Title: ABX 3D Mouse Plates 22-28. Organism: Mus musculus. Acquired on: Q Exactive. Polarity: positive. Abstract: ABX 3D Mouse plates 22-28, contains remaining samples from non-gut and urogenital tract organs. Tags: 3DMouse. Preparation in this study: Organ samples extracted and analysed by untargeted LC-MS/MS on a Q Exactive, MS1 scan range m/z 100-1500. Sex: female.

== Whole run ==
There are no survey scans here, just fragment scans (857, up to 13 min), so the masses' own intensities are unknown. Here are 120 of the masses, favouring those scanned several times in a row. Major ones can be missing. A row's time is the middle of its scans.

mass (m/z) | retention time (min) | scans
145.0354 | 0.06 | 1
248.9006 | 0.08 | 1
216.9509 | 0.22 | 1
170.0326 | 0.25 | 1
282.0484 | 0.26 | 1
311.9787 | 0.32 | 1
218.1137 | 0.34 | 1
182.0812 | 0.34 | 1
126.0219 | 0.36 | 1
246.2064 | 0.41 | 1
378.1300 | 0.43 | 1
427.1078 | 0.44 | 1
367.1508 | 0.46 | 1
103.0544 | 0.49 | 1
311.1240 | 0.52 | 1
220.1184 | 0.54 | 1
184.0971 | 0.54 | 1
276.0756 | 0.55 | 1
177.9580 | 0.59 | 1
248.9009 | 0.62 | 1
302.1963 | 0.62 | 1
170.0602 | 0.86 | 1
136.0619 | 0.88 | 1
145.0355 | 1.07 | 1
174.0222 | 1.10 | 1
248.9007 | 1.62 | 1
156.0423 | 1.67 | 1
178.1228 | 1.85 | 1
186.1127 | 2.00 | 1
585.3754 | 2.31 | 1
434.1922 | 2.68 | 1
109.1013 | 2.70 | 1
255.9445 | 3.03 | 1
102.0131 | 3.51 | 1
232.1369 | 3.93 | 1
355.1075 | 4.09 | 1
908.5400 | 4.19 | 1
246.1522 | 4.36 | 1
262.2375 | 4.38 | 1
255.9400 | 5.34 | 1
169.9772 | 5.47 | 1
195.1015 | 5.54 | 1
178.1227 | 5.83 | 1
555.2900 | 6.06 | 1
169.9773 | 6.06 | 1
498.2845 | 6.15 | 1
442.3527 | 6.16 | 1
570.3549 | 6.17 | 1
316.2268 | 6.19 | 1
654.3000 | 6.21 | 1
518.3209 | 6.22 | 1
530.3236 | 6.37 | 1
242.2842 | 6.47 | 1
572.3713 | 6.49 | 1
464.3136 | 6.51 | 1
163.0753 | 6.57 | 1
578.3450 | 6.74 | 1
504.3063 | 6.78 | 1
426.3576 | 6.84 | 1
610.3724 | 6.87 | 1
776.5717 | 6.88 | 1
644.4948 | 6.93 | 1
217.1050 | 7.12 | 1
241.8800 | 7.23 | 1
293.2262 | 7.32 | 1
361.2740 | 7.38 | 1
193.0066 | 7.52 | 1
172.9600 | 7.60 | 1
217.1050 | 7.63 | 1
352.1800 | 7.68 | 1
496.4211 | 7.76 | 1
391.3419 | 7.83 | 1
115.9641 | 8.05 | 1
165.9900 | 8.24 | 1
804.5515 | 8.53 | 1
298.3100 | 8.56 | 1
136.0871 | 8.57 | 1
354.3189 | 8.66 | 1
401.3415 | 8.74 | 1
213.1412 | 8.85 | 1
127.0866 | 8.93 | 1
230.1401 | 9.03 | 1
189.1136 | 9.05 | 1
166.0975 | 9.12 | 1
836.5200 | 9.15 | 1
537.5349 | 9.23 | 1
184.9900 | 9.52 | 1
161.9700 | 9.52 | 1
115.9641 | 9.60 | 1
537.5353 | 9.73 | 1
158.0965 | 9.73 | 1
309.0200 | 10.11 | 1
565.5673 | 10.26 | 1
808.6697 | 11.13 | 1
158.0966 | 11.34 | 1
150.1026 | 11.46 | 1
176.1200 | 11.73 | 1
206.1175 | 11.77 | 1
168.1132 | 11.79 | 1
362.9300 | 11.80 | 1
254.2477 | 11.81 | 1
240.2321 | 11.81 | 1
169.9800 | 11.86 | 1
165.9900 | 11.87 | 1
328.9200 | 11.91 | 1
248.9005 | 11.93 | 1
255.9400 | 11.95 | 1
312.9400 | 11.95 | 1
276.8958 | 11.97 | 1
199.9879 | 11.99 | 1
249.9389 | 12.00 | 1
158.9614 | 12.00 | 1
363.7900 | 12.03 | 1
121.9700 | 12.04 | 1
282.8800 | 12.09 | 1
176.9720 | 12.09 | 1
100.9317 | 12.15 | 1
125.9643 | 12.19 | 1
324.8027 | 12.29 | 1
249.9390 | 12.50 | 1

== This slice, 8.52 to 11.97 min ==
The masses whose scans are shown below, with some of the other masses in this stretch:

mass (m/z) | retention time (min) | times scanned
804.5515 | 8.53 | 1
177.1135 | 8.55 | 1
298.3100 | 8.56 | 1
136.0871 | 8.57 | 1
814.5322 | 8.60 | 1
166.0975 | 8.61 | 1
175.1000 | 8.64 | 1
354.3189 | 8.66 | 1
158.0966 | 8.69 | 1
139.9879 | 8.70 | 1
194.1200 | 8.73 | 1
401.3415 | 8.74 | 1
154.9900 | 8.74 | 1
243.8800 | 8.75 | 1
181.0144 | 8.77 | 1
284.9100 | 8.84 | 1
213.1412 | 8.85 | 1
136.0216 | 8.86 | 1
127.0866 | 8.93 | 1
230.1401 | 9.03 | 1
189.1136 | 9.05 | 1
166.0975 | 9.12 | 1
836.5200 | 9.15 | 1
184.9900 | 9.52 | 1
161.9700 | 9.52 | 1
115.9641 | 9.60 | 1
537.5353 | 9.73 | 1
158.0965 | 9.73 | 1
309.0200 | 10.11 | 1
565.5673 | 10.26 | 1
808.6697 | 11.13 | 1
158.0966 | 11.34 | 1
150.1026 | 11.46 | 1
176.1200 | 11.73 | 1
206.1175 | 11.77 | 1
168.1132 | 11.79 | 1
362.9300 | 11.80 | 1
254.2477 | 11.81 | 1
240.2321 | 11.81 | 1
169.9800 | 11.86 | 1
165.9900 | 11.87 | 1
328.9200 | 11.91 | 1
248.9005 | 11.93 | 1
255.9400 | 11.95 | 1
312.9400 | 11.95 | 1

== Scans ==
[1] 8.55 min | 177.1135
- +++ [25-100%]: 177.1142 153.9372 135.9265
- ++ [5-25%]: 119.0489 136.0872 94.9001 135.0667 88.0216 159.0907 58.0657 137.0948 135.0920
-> Tentative composition C9H13N4+. A better scan would help confirm this.

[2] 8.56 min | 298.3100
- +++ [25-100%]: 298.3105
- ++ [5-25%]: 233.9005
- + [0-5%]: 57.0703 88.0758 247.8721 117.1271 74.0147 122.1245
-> Composition C19H40NO+; not identified further. A better scan would help confirm this.

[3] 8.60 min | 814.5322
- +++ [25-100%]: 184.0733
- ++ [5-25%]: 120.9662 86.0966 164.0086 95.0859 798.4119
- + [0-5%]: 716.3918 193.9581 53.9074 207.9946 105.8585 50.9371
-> Tentative composition C45H78NNaO8P+. Another ion of the same compound would help confirm this.
Annotated peaks: 86.0966 C5H12N+; 95.0859 C7H11+; 164.0086 C2H8NNaO4P+

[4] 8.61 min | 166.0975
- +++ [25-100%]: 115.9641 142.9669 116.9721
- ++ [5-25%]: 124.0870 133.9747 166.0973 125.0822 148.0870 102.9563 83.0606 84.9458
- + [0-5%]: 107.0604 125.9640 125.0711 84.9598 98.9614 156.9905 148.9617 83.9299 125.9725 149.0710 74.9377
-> Tentative composition C8H12N3O+. A better scan would help confirm this. Some main peaks are unassigned, so the spectrum may be mixed.

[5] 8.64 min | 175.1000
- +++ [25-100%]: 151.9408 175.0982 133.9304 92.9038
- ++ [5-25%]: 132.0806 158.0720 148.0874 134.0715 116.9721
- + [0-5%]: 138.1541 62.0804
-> By mass alone: 148.0874 C8H10N3+, 134.0715 C7H8N3+, 132.0806 C9H10N+. No formula scored well. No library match.

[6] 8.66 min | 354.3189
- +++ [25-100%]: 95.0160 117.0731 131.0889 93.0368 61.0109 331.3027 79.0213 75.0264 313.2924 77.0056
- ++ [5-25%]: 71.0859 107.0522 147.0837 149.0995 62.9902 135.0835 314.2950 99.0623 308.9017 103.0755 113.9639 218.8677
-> By mass alone: 103.0755 C5H11O2+, 71.0859 C5H11+. No formula scored well. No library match.

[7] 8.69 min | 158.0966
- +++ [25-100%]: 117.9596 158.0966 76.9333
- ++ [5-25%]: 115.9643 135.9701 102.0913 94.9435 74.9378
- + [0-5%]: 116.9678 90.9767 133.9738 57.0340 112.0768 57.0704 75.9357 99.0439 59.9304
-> Reads as inorganic or metal-containing ion.

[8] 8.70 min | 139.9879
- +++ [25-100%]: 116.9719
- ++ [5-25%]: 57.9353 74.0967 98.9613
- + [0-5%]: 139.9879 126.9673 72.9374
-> Reads as inorganic or metal-containing ion. A better scan would help confirm this.

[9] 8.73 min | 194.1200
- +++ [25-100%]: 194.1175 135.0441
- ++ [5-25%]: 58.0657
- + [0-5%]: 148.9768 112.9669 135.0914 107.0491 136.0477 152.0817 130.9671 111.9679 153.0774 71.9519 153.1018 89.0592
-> Likely formula C11H15NO2 ([M+H]+, ion C11H16NO2+).
Chance of each structure for C11H15NO2 [M+H]+: 0.36 Butyl 4-aminobenzoate, CCCCOC(=O)c1ccc(N)cc1; 0.04 pentyl pyridine-4-carboxylate, CCCCCOC(=O)c1ccncc1; 0.60 not listed
Annotated peaks: 58.0657 C3H8N+ (loss of C8H8O2); 135.0441 C8H7O2+ (loss of C3H9N); 194.1175 C11H16NO2+ precursor

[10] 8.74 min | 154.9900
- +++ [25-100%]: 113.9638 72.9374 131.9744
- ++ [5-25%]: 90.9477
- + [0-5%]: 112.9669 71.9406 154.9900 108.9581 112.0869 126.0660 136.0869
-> Reads as inorganic or metal-containing ion.

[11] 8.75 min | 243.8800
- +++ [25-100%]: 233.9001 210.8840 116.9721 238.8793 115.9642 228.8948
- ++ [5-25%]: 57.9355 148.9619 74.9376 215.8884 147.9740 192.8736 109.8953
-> Reads as inorganic or metal-containing ion.

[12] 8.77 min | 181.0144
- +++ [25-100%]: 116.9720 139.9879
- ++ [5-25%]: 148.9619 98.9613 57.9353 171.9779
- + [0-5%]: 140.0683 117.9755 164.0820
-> Reads as inorganic or metal-containing ion.

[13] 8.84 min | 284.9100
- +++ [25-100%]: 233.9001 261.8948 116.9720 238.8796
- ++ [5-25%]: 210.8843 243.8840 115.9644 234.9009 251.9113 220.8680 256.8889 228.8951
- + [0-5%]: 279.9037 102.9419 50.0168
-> Reads as inorganic or metal-containing ion.

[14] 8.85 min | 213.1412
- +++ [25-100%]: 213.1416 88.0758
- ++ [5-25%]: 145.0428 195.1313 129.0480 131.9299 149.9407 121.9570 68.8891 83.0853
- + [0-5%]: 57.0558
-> Precursor loses H2O to 195.1313. By mass alone: 83.0853 C6H11+. No formula scored well. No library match.

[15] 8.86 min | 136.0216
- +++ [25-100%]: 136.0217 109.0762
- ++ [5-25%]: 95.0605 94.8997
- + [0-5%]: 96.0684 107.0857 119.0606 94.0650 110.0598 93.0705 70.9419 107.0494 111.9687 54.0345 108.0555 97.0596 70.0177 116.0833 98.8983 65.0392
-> No formula scored well. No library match.

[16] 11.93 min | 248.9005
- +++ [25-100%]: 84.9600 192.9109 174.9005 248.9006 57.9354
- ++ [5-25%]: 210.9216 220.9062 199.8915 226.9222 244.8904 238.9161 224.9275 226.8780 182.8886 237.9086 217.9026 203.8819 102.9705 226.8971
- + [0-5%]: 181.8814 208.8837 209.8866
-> Reads as inorganic or metal-containing ion.

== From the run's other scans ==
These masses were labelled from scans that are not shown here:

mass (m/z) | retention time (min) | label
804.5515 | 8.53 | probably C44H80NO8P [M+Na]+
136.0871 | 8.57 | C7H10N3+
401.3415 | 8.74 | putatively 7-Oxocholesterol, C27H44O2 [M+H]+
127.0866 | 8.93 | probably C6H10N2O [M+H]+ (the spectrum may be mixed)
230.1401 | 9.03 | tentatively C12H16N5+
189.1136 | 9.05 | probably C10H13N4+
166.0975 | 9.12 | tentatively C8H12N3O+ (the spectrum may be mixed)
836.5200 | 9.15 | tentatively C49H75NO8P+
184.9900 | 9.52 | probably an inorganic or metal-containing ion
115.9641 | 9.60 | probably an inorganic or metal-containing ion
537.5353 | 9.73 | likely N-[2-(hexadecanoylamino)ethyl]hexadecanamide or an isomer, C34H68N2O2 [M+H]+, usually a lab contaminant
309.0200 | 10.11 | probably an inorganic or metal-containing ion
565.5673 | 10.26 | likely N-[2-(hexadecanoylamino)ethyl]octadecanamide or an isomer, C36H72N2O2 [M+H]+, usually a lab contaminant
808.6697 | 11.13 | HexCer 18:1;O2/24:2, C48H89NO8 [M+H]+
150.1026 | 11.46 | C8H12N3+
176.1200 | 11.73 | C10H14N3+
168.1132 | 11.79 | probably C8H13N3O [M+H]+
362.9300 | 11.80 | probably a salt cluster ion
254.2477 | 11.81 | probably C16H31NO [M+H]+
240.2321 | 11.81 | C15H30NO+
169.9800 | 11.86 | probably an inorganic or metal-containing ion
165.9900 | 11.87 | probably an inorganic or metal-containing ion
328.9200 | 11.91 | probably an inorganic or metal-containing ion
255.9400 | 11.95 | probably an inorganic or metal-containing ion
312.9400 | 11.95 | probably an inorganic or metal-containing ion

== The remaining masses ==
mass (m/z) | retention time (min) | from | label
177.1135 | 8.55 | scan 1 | tentatively C9H13N4+
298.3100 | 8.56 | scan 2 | probably C19H40NO+
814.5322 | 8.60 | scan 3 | tentatively C45H78NNaO8P+
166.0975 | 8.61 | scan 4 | tentatively C8H12N3O+ (the spectrum may be mixed)
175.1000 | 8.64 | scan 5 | unknown
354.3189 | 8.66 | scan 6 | unknown
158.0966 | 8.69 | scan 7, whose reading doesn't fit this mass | unknown
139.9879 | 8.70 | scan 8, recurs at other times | probably an inorganic or metal-containing ion (perhaps background, or a peak's tail)
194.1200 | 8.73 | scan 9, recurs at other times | probably C11H15NO2 [M+H]+ (perhaps background, or a peak's tail)
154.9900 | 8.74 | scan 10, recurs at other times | probably an inorganic or metal-containing ion (perhaps background, or a peak's tail)
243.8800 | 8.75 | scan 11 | probably an inorganic or metal-containing ion
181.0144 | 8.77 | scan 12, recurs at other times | probably an inorganic or metal-containing ion (perhaps background, or a peak's tail)
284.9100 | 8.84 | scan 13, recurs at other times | probably an inorganic or metal-containing ion (perhaps background, or a peak's tail)
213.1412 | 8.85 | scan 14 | unknown
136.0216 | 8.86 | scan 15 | unknown
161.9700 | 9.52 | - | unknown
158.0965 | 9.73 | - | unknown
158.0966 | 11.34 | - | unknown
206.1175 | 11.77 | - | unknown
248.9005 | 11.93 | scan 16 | probably an inorganic or metal-containing ion